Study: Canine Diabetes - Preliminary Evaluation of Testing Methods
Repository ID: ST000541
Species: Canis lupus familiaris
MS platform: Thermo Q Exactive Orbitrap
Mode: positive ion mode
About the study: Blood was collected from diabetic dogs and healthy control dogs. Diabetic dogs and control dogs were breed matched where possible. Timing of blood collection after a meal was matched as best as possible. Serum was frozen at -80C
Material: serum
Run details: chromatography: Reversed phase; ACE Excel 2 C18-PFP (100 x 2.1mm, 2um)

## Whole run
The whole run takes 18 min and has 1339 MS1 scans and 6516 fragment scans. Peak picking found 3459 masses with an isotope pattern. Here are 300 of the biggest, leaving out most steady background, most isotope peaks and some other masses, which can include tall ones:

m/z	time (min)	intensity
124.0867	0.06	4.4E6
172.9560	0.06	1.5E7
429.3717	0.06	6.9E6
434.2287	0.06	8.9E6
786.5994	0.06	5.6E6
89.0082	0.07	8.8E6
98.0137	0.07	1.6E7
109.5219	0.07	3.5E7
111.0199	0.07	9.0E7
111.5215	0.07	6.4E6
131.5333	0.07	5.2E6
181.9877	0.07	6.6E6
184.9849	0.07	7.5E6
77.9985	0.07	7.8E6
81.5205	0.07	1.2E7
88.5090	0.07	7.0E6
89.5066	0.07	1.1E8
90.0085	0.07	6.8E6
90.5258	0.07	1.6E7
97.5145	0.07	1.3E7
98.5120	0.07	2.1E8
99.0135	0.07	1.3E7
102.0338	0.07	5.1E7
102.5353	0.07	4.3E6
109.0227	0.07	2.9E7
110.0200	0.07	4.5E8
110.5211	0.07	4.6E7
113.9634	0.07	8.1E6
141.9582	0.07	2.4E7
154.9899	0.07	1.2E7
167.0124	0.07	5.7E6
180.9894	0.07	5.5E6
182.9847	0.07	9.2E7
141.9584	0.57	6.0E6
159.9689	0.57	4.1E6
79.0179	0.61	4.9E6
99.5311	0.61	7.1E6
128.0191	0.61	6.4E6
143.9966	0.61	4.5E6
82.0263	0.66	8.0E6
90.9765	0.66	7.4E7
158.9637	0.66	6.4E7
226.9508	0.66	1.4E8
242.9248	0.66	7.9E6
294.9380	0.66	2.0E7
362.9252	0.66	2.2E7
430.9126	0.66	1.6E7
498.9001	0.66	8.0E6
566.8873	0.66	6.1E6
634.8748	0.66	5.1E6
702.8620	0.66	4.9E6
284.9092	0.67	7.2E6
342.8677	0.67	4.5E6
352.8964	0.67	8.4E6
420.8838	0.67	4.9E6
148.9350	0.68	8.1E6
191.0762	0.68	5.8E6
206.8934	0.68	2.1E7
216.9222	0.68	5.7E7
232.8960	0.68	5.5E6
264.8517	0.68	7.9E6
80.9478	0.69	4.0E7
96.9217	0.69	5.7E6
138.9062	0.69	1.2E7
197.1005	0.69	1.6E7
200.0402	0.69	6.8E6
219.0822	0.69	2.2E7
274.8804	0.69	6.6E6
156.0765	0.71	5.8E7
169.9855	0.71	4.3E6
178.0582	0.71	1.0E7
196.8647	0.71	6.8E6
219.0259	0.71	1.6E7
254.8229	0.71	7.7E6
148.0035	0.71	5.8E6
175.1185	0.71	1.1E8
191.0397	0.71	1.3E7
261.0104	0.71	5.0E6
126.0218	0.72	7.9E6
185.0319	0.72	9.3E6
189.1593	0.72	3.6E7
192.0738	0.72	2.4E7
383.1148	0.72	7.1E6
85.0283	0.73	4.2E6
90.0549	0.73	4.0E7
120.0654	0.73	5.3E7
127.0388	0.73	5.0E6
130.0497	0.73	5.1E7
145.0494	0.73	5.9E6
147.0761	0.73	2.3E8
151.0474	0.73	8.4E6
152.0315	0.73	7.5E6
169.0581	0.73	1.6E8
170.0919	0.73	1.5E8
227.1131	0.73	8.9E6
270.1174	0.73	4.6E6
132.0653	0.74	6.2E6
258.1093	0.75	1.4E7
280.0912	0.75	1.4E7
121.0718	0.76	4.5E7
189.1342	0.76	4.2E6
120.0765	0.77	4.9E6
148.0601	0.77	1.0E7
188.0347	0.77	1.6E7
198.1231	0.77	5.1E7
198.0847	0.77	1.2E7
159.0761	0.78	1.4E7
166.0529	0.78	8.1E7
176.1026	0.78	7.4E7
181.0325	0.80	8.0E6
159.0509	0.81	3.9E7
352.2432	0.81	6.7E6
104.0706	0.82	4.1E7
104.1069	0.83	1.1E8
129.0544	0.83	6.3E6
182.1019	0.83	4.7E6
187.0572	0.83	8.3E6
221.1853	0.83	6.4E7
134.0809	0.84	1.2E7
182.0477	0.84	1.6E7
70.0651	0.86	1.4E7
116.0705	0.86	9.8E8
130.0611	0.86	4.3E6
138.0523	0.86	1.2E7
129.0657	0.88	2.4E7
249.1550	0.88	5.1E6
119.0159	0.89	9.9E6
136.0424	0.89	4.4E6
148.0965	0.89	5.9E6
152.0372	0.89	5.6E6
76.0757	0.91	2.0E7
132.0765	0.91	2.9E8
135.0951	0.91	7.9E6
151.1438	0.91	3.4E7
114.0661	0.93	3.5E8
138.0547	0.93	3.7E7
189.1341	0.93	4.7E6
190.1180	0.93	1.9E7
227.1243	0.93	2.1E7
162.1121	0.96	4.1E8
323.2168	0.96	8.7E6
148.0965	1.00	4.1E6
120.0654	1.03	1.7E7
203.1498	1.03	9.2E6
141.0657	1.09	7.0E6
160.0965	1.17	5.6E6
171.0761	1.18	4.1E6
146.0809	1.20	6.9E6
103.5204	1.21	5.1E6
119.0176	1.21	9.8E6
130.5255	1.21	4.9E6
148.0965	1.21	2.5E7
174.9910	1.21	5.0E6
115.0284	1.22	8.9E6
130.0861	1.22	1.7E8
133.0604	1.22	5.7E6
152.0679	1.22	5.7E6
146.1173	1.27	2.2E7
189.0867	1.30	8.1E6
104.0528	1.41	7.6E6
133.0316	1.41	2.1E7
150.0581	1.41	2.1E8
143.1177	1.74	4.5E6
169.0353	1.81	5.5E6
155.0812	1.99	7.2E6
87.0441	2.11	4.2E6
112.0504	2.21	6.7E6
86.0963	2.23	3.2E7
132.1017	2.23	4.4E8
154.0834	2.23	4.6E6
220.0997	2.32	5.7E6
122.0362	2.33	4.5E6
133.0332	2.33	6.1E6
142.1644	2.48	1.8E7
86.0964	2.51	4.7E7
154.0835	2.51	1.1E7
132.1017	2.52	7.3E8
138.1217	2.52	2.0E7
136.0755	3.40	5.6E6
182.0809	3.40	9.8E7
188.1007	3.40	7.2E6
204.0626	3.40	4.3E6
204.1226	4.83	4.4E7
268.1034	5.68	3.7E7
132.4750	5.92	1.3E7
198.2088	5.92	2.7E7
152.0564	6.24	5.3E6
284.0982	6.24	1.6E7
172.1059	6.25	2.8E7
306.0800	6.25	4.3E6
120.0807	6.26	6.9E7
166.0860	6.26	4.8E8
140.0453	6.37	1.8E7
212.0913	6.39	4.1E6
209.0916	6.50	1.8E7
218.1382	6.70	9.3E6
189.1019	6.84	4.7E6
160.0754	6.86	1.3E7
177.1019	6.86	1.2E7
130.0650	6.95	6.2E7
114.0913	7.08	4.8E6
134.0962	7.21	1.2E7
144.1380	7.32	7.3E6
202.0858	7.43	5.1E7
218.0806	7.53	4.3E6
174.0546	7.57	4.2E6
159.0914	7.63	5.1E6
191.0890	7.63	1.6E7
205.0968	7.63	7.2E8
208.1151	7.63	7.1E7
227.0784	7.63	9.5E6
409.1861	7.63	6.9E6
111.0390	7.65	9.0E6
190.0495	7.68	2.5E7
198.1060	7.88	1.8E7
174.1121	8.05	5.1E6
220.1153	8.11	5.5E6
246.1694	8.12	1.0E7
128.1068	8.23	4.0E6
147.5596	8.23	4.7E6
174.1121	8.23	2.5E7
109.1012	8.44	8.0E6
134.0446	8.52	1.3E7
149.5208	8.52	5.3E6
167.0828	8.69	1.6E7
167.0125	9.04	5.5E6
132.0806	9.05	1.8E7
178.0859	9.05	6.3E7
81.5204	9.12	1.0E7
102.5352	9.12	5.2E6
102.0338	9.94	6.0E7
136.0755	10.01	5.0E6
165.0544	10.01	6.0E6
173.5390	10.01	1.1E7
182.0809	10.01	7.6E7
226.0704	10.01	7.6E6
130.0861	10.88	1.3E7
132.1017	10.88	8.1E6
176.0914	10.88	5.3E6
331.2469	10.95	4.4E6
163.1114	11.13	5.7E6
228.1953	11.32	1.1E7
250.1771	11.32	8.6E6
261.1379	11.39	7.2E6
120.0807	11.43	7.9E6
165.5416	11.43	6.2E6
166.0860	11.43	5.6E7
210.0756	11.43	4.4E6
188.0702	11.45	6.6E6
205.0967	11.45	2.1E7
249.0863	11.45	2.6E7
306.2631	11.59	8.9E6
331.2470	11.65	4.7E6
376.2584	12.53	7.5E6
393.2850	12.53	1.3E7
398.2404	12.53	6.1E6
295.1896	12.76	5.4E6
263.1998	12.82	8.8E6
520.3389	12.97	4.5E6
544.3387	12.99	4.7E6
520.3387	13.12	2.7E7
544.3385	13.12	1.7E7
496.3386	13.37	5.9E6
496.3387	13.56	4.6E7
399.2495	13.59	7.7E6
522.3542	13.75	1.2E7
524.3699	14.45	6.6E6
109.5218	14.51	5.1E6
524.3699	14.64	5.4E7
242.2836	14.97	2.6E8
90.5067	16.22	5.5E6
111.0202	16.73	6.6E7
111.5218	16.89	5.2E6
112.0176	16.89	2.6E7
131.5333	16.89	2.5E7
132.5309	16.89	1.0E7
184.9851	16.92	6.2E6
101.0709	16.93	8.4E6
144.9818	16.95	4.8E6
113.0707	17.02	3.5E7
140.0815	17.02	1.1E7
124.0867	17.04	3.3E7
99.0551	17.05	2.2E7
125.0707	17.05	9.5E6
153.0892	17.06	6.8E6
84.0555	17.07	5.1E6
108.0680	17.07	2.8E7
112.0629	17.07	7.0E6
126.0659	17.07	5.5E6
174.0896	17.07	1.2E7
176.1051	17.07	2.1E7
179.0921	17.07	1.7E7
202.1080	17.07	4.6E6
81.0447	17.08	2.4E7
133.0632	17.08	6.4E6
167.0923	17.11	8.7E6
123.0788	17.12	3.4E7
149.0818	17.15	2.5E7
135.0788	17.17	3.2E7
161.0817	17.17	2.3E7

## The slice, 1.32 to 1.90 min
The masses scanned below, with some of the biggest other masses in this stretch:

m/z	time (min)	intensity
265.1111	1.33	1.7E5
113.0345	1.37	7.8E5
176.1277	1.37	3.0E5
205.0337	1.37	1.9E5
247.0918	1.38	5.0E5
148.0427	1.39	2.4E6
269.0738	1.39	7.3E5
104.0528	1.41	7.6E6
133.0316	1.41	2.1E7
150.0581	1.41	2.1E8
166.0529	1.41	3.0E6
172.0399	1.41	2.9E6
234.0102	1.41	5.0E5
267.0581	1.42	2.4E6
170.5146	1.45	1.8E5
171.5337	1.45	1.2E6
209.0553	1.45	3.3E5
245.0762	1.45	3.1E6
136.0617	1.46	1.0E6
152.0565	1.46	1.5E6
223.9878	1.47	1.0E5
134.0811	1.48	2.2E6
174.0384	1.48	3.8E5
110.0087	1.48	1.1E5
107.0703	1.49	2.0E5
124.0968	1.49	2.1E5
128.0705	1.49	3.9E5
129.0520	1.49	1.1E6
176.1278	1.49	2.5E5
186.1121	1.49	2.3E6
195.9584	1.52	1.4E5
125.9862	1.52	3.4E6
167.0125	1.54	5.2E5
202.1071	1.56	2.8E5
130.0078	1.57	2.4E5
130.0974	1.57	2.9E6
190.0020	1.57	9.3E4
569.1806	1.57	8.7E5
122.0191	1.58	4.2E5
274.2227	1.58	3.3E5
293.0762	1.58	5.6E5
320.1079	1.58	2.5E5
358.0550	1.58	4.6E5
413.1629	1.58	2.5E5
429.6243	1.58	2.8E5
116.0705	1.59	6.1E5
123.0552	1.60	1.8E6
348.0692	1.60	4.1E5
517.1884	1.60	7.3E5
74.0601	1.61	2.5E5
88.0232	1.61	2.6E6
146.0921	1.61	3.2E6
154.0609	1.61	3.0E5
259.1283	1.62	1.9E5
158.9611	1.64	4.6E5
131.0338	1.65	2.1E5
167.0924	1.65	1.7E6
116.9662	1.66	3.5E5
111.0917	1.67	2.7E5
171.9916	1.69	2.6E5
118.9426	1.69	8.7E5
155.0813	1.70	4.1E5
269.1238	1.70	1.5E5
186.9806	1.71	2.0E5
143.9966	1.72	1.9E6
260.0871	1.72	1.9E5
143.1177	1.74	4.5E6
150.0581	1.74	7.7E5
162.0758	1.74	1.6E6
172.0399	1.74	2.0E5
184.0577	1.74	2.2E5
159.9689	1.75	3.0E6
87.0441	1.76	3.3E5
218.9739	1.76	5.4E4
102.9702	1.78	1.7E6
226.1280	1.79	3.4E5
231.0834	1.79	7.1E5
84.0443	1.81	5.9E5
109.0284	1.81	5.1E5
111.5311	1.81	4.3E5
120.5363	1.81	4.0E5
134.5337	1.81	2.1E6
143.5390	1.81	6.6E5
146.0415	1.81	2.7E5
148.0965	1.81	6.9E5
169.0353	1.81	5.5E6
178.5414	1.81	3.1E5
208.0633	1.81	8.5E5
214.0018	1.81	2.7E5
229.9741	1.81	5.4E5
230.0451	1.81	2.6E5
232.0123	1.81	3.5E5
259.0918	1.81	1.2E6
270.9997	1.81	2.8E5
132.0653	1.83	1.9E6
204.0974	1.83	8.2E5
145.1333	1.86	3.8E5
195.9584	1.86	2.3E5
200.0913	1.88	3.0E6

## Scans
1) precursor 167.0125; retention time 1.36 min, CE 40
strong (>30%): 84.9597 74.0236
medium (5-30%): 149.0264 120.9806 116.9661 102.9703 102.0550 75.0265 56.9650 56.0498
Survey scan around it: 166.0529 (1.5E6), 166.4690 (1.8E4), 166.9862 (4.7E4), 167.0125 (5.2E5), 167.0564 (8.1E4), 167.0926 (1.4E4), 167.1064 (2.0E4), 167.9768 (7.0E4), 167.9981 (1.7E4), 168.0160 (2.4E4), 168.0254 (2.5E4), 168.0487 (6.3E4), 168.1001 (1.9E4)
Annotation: Probably not a sample metabolite as such: calcium adduct ion, CaC5H7N2O2+. This scan alone may not settle the call. (p = 0.74)

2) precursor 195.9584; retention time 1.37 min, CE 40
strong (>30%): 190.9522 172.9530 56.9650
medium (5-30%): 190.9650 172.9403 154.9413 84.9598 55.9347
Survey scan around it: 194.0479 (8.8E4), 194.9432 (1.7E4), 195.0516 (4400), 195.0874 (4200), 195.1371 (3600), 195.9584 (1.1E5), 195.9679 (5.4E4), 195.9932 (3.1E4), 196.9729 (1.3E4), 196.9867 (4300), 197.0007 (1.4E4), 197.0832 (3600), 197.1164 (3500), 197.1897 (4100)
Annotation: Reads as inorganic or metal-containing ion. (p = 0.80)

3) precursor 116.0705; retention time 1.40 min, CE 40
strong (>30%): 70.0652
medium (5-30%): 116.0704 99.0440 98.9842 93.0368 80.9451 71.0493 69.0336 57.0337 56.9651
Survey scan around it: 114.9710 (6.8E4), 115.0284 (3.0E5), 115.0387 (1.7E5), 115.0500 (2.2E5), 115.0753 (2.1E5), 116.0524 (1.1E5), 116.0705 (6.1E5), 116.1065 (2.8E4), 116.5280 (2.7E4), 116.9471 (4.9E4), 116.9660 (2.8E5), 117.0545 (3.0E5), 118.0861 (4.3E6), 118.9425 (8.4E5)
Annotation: Tentative composition C5H10NO2+. (p = 0.66).
Assigned peaks: 57.0337: C3H5O+ (C2H5NO lost) | 69.0336: C4H5O+ (CH5NO lost) | 70.0652: C4H8N+ (CH2O2 lost) | 71.0493: C4H7O+ (CH3NO lost) | 99.0440: C5H7O2+ (NH3 lost) | 116.0704: C5H10NO2+ precursor

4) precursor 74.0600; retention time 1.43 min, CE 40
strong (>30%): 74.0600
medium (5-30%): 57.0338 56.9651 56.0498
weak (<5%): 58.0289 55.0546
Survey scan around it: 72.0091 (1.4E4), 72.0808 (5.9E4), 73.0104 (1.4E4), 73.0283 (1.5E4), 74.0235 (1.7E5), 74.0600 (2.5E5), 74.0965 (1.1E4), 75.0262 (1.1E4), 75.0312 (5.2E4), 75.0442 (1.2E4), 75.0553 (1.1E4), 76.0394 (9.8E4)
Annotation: Likely formula C3H7NO ([M+H]+, ion C3H8NO+). (p = 0.98).
Candidates for C3H7NO [M+H]+, with the chance of each: Aminoacetone, CC(=O)CN 0.43 | Propanamide, CCC(N)=O 0.04 | 3-Aminopropanal, NCCC=O 0.03 | other 0.50
Assigned peaks: 56.0498: C3H6N+ (H2O lost) | 57.0338: C3H5O+ (NH3 lost) | 58.0289: C2H4NO+ (CH4 lost) | 74.0600: C3H8NO+ precursor

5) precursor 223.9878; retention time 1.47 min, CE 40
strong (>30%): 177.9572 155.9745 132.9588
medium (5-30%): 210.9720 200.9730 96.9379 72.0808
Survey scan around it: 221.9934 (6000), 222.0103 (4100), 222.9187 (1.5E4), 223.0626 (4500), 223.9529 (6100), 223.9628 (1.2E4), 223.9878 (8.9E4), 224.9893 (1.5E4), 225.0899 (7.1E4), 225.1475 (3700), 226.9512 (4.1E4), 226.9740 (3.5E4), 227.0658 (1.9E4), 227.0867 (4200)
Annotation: Reads as inorganic or metal-containing ion. (p = 0.80)

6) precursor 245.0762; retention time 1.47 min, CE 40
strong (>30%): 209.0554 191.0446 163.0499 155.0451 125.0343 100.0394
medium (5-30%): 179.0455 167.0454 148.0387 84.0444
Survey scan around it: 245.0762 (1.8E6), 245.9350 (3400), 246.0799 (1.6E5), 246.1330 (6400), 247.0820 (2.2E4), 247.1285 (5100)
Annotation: Tentative: Pseudouridine (C9H12N2O6, [M+H]+), OCC1OC(c2cnc(O)nc2O)C(O)C1O, or a close isomer.
Assigned peaks: 84.0444: C4H6NO+ | 100.0394: C4H6NO2+ | 125.0343: C5H5N2O2+ | 148.0387: C8H6NO2+ | 155.0451: C6H7N2O3+ (C3H6O3 lost) | 163.0499: C8H7N2O2+ | 167.0454: C7H7N2O3+ (C2H6O3 lost) | 179.0455: C8H7N2O3+ | 191.0446: C9H7N2O3+ (3 H2O lost) | 209.0554: C9H9N2O4+ (2 H2O lost)

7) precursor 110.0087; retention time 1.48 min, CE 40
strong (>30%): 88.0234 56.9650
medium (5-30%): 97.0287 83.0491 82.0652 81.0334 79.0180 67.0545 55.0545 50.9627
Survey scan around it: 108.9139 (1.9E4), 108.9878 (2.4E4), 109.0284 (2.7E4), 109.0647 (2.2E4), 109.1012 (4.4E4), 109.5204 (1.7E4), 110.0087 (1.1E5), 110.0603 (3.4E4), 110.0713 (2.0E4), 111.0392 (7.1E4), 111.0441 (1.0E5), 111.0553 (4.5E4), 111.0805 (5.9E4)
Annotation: No confident formula. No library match.

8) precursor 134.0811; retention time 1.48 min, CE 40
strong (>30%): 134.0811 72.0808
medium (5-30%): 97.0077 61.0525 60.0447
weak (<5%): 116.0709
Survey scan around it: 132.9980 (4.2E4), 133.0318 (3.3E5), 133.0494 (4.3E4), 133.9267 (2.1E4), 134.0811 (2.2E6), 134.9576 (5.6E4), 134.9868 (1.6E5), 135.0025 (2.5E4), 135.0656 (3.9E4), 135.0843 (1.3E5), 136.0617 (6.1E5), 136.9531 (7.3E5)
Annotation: Likely formula C5H11NO3 ([M+H]+, ion C5H12NO3+). (p = 0.87).
Assigned peaks: 60.0447: C2H6NO+ (C3H6O2 lost) | 72.0808: C4H10N+ (CH2O3 lost) | 116.0709: C5H10NO2+ (H2O lost) | 134.0811: C5H12NO3+ precursor

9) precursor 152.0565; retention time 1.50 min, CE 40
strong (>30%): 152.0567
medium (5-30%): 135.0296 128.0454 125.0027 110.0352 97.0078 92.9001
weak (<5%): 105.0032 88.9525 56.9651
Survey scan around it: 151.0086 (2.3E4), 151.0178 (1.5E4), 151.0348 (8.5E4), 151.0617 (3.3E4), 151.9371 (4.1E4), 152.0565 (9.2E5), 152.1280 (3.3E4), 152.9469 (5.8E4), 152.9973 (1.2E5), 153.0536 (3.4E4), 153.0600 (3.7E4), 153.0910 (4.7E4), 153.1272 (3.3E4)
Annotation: Tentative composition C5H6N5O+. The call may need more than this one scan.

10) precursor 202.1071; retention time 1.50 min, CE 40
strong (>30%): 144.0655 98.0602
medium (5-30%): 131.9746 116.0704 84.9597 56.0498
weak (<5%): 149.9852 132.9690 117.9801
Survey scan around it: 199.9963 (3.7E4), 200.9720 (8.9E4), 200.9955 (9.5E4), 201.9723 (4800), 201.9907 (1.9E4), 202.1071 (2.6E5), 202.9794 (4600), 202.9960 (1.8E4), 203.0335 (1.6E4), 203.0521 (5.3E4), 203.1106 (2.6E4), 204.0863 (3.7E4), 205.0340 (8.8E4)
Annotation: The ion is C9H16NO4+. (p = 0.99). Class: Carboxylic acids and derivatives.
Assigned peaks: 56.0498: C3H6N+ | 98.0602: C5H8NO+ | 116.0704: C5H10NO2+ (C4H6O2 lost) | 144.0655: C6H10NO3+ (C3H6O lost)

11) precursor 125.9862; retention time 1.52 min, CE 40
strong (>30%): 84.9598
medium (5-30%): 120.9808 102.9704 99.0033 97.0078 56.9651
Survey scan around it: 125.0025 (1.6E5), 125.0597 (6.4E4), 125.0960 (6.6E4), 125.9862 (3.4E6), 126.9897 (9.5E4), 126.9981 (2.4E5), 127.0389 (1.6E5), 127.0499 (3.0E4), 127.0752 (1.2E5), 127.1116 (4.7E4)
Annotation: Reads as inorganic or metal-containing ion. (p = 0.80)

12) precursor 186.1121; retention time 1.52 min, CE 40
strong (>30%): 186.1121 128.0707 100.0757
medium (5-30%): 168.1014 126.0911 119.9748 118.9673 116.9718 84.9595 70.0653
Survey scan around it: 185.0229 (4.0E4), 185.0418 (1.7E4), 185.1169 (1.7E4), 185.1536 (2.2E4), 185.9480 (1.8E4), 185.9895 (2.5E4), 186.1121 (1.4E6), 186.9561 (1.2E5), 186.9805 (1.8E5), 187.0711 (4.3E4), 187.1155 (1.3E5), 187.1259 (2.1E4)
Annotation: The ion is C9H16NO3+. (p = 1.00).
Assigned peaks: 70.0653: C4H8N+ | 100.0757: C5H10NO+ (C4H6O2 lost) | 126.0911: C7H12NO+ (C2H4O2 lost) | 128.0707: C6H10NO2+ (C3H6O lost) | 168.1014: C9H14NO2+ (H2O lost) | 186.1121: C9H16NO3+ precursor

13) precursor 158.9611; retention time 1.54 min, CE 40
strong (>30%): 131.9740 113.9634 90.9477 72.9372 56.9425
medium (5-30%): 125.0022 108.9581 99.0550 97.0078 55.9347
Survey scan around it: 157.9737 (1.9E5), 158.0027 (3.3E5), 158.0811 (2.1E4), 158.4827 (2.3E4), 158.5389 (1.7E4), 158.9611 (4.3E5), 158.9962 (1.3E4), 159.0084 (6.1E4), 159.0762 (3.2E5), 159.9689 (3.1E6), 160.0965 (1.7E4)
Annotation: Reads as inorganic or metal-containing ion. (p = 0.80) The spectrum may be mixed.

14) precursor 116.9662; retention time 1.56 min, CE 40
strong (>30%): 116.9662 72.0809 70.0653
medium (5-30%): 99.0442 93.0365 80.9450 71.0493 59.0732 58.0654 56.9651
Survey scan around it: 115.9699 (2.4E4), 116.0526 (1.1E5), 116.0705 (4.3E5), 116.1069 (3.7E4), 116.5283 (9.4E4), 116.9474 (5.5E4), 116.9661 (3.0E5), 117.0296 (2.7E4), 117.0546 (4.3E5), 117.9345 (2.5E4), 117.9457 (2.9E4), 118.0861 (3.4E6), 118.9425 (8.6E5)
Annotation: Mass differences fit 2 H2O to 80.9450. No confident formula. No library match. The spectrum may be mixed.

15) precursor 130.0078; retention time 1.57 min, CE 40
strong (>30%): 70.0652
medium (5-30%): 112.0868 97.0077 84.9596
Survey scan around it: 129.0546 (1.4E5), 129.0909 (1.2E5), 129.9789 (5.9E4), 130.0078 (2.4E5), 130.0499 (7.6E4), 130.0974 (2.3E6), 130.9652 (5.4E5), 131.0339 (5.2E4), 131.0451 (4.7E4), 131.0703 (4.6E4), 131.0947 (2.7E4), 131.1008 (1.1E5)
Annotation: No confident formula. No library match. The spectrum may be mixed.

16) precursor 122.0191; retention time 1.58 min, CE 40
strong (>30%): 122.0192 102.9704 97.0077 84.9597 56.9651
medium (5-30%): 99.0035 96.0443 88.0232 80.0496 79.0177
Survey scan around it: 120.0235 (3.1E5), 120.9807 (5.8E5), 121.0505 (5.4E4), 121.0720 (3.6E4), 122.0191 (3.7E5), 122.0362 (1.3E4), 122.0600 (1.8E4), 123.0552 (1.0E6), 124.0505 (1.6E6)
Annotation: No confident formula. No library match.

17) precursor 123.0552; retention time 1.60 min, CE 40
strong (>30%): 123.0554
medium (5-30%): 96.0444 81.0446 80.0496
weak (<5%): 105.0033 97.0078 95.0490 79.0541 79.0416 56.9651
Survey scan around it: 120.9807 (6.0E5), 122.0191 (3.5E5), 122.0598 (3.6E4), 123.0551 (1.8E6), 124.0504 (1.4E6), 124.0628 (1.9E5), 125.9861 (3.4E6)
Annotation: [M+H]+ of C6H6N2O, probably Nicotinamide, NC(=O)c1cccnc1. (p = 0.84). Class: Pyridines and derivatives.
Candidates for C6H6N2O [M+H]+, with the chance of each: Nicotinamide, NC(=O)c1cccnc1 0.84 | Isonicotinamide, NC(=O)c1ccncc1 0.14 | other 0.02
Assigned peaks: 80.0496: C5H6N+ (HNCO lost) | 81.0446: C4H5N2+ (C2H2O lost) | 96.0444: C5H6NO+ (HCN lost) | 123.0554: C6H7N2O+ precursor

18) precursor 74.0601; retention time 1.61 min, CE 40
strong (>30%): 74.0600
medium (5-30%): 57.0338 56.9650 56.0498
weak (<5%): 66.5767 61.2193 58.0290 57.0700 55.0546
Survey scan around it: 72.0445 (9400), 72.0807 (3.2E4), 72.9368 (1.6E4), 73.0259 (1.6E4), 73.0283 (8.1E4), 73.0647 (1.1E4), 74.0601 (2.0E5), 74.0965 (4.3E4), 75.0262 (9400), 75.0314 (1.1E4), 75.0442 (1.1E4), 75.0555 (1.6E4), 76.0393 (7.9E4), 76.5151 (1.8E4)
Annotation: Likely formula C3H7NO ([M+H]+, ion C3H8NO+). (p = 0.95).
Candidates for C3H7NO [M+H]+, with the chance of each: Propanamide, CCC(N)=O 0.20 | Aminoacetone, CC(=O)CN 0.20 | other 0.60
Assigned peaks: 56.0498: C3H6N+ (H2O lost) | 57.0338: C3H5O+ (NH3 lost) | 58.0290: C2H4NO+ (CH4 lost) | 74.0600: C3H8NO+ precursor

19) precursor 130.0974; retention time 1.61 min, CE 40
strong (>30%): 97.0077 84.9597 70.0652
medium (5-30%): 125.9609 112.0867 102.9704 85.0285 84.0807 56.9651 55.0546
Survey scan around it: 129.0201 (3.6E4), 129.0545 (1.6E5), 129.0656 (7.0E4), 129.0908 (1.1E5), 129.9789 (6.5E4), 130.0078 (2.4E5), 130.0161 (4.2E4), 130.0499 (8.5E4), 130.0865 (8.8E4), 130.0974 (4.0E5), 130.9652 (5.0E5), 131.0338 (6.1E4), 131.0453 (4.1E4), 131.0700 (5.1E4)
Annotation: The ion is C5H12N3O+. The spectrum may be mixed.

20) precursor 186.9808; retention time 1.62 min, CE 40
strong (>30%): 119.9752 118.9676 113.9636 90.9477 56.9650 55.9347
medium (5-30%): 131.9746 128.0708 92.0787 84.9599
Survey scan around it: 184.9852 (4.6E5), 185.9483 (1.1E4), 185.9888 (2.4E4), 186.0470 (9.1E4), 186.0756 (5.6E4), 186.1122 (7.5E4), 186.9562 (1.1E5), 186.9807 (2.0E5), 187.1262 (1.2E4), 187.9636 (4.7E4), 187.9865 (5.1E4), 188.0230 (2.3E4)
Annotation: Reads as inorganic or metal-containing ion. (p = 0.80)

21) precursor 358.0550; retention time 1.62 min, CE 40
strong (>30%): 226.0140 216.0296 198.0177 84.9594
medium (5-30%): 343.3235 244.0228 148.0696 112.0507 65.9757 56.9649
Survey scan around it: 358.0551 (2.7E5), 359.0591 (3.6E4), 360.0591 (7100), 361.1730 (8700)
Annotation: Mass differences fit C5H8O4 to 226.0140. No confident formula. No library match.

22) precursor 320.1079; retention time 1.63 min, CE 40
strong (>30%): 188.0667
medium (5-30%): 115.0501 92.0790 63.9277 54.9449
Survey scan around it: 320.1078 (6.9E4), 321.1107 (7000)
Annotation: Tentative composition C11H18N3O8+. (p = 0.51).
Assigned peaks: 115.0501: C4H7N2O2+ | 188.0667: C6H10N3O4+

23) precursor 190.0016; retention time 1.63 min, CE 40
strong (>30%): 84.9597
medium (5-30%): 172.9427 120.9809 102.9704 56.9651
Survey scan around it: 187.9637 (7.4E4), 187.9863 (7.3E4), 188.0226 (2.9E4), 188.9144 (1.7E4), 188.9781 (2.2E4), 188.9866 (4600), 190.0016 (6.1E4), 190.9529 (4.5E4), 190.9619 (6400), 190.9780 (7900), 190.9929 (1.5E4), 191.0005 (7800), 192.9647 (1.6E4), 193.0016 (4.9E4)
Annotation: Reads as inorganic or metal-containing ion. (p = 0.80)

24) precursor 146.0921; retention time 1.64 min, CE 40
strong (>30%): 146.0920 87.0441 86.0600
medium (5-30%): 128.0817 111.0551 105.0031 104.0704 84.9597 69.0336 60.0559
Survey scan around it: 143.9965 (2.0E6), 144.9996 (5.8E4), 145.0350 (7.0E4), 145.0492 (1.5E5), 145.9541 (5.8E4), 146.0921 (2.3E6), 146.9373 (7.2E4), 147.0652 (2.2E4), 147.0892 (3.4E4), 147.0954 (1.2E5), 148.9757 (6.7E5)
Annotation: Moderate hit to 4-guanidinobutanoic acid, N=C(N)NCCCC(=O)O; C5H11N3O2 as [M+H]+. The formula is firmer than the structure.
Assigned peaks: 69.0336: C4H5O+ (CH7N3O lost) | 86.0600: C4H8NO+ (CH4N2O lost) | 87.0441: C4H7O2+ (CH5N3 lost) | 104.0704: C4H10NO2+ (CH2N2 lost) | 111.0551: C5H7N2O+ (H2O + NH3 lost) | 128.0817: C5H10N3O+ (H2O lost) | 146.0920: C5H12N3O2+ precursor

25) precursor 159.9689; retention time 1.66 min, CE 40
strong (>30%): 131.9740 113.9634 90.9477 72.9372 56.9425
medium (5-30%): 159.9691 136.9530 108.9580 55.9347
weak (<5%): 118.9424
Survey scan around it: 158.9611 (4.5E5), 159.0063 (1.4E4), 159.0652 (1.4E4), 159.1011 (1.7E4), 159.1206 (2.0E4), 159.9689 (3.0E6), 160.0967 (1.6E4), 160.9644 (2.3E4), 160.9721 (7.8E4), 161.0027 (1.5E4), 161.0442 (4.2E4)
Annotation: Reads as inorganic or metal-containing ion. (p = 0.80)

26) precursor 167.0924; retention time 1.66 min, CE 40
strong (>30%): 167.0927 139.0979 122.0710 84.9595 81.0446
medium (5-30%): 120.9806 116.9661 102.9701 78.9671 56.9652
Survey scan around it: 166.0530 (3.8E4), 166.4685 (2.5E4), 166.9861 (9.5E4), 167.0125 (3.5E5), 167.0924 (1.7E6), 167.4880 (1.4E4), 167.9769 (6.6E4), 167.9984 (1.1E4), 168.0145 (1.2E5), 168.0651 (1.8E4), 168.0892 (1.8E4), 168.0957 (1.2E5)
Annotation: [M+H]+ of C7H10N4O; best candidate, uncertain: 4-amino-5-formamidomethyl-2-methylpyrimidine, Cc1ncc(CNC=O)c(N)n1. This scan alone may not settle the call. (p = 0.51).
Candidates for C7H10N4O [M+H]+, with the chance of each: 4-amino-5-formamidomethyl-2-methylpyrimidine, Cc1ncc(CNC=O)c(N)n1 0.51 | other 0.49
Assigned peaks: 81.0446: C4H5N2+ (C3H6N2O lost) | 122.0710: C6H8N3+ (CH3NO lost) | 139.0979: C6H11N4+ (CO lost) | 167.0927: C7H11N4O+ precursor

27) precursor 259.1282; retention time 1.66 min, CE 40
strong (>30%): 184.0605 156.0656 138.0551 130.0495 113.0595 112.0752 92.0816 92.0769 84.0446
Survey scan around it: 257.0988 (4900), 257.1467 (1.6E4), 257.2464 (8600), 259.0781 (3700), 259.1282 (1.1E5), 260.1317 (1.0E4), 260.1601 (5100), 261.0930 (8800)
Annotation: Tentative composition C11H19N2O5+. (p = 0.90). Class: Carboxylic acids and derivatives.
Candidates for C11H18N2O5 [M+H]+, with the chance of each: CC(O)C(NC(=O)CCC(=O)NC1CC1)C(=O)O (in silico) 0.07 | CC(=O)CCCC(=O)NC(CCC(N)=O)C(=O)O (in silico) 0.06 | 2-[3-(cyclopropylamino)propanoylamino]pentanedioic acid, O=C(O)CCC(NC(=O)CCNC1CC1)C(=O)O 0.03 | other 0.84
Assigned peaks: 84.0446: C4H6NO+ | 112.0752: C6H10NO+ | 113.0595: C6H9O2+ | 130.0495: C5H8NO3+ | 138.0551: C7H8NO2+ | 156.0656: C7H10NO3+ | 184.0605: C8H10NO4+ (C3H9NO lost)

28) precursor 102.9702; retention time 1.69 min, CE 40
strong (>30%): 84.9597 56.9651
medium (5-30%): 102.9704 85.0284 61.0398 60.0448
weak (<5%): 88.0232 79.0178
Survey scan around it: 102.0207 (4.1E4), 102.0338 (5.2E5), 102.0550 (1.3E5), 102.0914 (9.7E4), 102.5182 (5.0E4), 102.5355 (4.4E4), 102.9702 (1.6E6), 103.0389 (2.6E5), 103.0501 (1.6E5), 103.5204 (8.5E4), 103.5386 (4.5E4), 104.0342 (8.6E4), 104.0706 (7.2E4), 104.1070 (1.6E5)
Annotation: Probably not a sample metabolite as such: calcium adduct ion, CaC2H2NNa+. (p = 0.59)

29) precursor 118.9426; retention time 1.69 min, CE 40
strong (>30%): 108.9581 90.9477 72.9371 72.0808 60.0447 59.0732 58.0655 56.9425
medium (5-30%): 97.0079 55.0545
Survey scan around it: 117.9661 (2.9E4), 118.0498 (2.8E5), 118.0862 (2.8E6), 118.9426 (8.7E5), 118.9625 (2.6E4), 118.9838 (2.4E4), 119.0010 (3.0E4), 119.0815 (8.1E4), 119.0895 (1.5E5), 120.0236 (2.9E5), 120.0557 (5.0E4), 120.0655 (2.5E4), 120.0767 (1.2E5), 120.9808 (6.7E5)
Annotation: Probably not a sample metabolite as such: iron adduct ion, FeCH3O3+. This scan alone may not settle the call. (p = 0.95)

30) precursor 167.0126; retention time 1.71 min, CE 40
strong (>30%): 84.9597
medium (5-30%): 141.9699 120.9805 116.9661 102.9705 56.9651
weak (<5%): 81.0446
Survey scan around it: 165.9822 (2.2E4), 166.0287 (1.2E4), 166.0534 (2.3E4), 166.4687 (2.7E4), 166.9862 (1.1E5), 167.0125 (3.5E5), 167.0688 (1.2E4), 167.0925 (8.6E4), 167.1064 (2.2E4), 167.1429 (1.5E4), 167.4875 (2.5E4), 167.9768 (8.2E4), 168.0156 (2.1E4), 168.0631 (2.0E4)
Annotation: Probably not a sample metabolite as such: calcium adduct ion, CaC5H7N2O2+. (p = 0.75)

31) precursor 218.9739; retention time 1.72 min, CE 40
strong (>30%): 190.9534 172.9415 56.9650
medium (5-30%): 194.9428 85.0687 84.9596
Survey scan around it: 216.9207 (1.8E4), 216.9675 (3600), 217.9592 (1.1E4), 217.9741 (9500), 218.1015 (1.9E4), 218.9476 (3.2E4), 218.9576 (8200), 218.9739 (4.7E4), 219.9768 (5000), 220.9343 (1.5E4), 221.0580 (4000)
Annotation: Reads as inorganic or metal-containing ion. (p = 0.80)

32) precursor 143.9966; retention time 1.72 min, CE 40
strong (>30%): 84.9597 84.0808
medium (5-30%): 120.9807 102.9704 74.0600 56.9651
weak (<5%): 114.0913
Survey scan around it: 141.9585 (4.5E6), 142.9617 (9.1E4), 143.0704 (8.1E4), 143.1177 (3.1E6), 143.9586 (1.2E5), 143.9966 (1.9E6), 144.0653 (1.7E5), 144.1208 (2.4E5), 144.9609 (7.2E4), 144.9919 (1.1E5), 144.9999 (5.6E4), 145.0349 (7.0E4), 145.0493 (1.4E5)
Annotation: Reads as inorganic or metal-containing ion. This scan alone may not settle the call. (p = 0.78)

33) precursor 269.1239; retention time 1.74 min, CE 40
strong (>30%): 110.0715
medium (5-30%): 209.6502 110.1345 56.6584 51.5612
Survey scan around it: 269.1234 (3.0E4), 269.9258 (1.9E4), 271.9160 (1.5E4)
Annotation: [M+H]+ of C11H16N4O4; best candidate, uncertain: N-Acetyl-L-carnosine, CC(=O)NCCC(=O)NC(Cc1cnc[nH]1)C(=O)O. This scan alone may not settle the call. (p = 0.54).
Candidates for C11H16N4O4 [M+H]+, with the chance of each: N-Acetyl-L-carnosine, CC(=O)NCCC(=O)NC(Cc1cnc[nH]1)C(=O)O 0.54 | Hydroxyprolyl-Histidine, O=C(O)C(Cc1cnc[nH]1)NC(=O)C1CC(O)CN1 0.05 | other 0.41
Assigned peaks: 110.0715: C5H8N3+

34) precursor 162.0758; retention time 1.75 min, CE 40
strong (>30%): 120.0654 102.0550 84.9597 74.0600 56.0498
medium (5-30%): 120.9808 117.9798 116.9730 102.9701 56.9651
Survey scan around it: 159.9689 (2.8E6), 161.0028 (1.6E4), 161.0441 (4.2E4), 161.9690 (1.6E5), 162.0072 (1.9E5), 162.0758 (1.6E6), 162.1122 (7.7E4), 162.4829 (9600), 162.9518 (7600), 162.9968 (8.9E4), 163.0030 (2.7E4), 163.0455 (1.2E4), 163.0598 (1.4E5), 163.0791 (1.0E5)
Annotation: Likely formula C6H11NO4 ([M+H]+, ion C6H12NO4+). (p = 0.99).
Candidates for C6H11NO4 [M+H]+, with the chance of each: N-acetyl-threonine, CC(=O)NC(C(=O)O)C(C)O 0.11 | other 0.89
Assigned peaks: 56.0498: C3H6N+ | 74.0600: C3H8NO+ (C3H4O3 lost) | 102.0550: C4H8NO2+ (C2H4O2 lost) | 120.0654: C4H10NO3+ (C2H2O lost)

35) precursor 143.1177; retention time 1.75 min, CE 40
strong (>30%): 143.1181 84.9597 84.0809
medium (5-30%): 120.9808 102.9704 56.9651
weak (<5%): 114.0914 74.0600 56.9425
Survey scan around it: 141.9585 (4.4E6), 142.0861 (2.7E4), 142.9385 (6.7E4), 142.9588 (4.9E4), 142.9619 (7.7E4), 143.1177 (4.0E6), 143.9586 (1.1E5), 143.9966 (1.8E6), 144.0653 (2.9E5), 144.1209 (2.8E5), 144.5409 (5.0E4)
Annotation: Tentative composition C7H15N2O+. The call may need more than this one scan.

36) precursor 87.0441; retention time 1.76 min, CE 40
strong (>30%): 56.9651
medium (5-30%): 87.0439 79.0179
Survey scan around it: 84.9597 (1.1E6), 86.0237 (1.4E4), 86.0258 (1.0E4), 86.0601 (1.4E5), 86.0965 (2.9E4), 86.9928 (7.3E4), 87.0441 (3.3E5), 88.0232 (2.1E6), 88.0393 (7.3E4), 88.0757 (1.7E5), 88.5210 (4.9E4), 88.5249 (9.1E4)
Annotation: Tentative composition C4H7O2+. Some main peaks are unassigned, so the spectrum may be mixed.

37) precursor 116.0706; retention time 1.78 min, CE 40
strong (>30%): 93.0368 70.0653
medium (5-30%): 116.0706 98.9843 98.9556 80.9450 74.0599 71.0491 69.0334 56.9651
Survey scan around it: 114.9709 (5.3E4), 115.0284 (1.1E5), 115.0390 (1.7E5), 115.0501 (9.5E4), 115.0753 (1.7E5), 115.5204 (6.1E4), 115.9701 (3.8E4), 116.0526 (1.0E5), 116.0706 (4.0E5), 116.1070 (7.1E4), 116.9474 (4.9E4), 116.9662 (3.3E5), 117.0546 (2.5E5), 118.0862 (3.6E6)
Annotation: Tentative composition C5H10NO2+. (p = 0.66).
Assigned peaks: 69.0334: C4H5O+ (CH5NO lost) | 70.0653: C4H8N+ (CH2O2 lost) | 71.0491: C4H7O+ (CH3NO lost) | 74.0599: C3H8NO+ (C2H2O lost) | 116.0706: C5H10NO2+ precursor

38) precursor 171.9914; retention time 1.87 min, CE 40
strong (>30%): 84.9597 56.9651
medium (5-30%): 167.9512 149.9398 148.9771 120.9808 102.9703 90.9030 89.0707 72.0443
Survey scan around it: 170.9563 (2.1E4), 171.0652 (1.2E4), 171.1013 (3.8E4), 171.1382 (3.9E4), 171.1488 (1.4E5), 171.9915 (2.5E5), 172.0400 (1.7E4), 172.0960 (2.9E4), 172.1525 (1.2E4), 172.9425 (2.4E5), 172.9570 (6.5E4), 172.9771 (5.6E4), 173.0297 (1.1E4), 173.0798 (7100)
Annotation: Reads as inorganic or metal-containing ion. (p = 0.80)

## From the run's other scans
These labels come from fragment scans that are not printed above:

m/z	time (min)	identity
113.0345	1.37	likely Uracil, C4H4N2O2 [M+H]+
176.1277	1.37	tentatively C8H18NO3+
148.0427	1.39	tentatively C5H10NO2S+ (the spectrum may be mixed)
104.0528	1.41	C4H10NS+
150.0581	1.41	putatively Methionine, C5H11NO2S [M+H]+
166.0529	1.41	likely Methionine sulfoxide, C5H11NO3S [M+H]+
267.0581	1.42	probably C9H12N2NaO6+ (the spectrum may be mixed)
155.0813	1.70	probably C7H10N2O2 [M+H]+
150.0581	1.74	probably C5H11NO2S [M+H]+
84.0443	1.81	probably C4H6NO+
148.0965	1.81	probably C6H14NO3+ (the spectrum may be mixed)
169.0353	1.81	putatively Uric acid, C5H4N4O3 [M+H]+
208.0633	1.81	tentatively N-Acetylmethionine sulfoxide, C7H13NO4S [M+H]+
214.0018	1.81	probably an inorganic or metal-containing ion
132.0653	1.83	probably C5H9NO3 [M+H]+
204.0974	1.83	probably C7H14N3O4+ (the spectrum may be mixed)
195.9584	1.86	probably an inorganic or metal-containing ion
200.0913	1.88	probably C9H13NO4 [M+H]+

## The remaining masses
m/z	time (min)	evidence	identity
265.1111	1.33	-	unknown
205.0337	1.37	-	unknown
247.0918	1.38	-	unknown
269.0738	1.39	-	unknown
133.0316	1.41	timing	probably [M+H-NH3]+ of the molecule that gives 150.0581 (putatively Methionine)
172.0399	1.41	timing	probably [M+Na]+ of the molecule that gives 150.0581 (putatively Methionine)
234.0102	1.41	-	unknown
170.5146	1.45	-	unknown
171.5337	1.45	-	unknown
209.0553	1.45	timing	probably [M+H-2H2O]+ of the molecule that gives 245.0762 (tentatively Pseudouridine or an isomer)
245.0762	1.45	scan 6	tentatively Pseudouridine or an isomer, C9H12N2O6 [M+H]+
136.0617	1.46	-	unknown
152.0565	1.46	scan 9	tentatively C5H6N5O+
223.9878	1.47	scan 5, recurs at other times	probably an inorganic or metal-containing ion (perhaps background, or a peak's tail)
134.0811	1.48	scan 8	probably C5H11NO3 [M+H]+
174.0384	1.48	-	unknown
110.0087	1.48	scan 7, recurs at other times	unknown (perhaps background, or a peak's tail)
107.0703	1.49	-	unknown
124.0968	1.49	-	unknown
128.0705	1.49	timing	probably an in-source fragment of the molecule that gives 186.1121 (C9H16NO3+)
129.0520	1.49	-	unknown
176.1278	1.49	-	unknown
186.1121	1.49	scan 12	C9H16NO3+
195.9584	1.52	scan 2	probably an inorganic or metal-containing ion
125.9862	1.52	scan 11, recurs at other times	probably an inorganic or metal-containing ion (perhaps background, or a peak's tail)
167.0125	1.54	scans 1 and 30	probably a calcium adduct ion
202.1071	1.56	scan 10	C9H16NO4+
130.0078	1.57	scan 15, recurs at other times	unknown (perhaps background, or a peak's tail)
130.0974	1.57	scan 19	probably C5H12N3O+ (the spectrum may be mixed)
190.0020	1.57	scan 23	probably an inorganic or metal-containing ion
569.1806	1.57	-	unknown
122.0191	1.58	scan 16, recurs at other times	unknown (perhaps background, or a peak's tail)
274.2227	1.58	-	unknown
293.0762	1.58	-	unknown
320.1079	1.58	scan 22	tentatively C11H18N3O8+
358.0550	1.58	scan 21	unknown
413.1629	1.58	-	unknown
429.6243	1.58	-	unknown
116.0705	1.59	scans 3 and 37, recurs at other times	tentatively C5H10NO2+ (perhaps background, or a peak's tail)
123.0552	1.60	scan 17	likely Nicotinamide, C6H6N2O [M+H]+
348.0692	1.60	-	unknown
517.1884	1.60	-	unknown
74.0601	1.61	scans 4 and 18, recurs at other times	probably C3H7NO [M+H]+ (perhaps background, or a peak's tail)
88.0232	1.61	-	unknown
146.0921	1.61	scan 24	tentatively 4-guanidinobutanoic acid or an isomer, C5H11N3O2 [M+H]+
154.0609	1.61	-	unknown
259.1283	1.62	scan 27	tentatively C11H19N2O5+
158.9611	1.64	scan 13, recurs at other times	probably an inorganic or metal-containing ion (perhaps background, or a peak's tail)
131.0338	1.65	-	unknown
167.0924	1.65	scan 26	tentatively 4-amino-5-formamidomethyl-2-methylpyrimidine, C7H10N4O [M+H]+
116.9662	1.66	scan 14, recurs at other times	unknown (perhaps background, or a peak's tail)
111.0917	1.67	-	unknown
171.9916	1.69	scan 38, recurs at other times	probably an inorganic or metal-containing ion (perhaps background, or a peak's tail)
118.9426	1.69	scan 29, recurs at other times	probably an iron adduct ion (perhaps background, or a peak's tail)
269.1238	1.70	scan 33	tentatively N-Acetyl-L-carnosine, C11H16N4O4 [M+H]+
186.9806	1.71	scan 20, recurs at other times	probably an inorganic or metal-containing ion (perhaps background, or a peak's tail)
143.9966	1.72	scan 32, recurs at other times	probably an inorganic or metal-containing ion (perhaps background, or a peak's tail)
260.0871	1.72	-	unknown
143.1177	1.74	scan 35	tentatively C7H15N2O+
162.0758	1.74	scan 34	probably C6H11NO4 [M+H]+
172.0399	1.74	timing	probably [M+Na]+ of the molecule that gives 150.0581 (C5H11NO2S)
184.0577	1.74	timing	probably [M+Na]+ of the molecule that gives 162.0758 (C6H11NO4)
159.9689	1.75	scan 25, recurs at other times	probably an inorganic or metal-containing ion (perhaps background, or a peak's tail)
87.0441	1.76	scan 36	tentatively C4H7O2+ (the spectrum may be mixed)
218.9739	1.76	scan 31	probably an inorganic or metal-containing ion
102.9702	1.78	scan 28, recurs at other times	probably a calcium adduct ion (perhaps background, or a peak's tail)
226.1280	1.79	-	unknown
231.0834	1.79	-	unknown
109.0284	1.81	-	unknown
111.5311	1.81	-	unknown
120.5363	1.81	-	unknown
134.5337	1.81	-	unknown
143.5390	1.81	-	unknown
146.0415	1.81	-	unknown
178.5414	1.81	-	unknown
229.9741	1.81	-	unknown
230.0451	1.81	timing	probably [M+Na]+ of the molecule that gives 208.0633 (tentatively N-Acetylmethionine sulfoxide)
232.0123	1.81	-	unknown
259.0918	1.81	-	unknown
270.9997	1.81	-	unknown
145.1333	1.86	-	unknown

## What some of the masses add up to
- At 1.41 min, 3 masses probably come from one molecule, putatively Methionine (C5H11NO2S): 150.0581 [M+H]+, 172.0399 [M+Na]+ and 133.0316 [M+H-NH3]+.
- At 1.45 min, 2 masses probably come from one molecule, tentatively Pseudouridine or an isomer (C9H12N2O6): 245.0762 [M+H]+ and 209.0553 [M+H-2H2O]+.
- At 1.74 min, 2 masses probably come from one molecule, C6H11NO4: 162.0758 [M+H]+ and 184.0577 [M+Na]+.
- At 1.74 min, 2 masses probably come from one molecule, C5H11NO2S: 150.0581 [M+H]+ and 172.0399 [M+Na]+.
- At 1.81 min, 2 masses probably come from one molecule, tentatively N-Acetylmethionine sulfoxide (C7H13NO4S): 208.0633 [M+H]+ and 230.0451 [M+Na]+.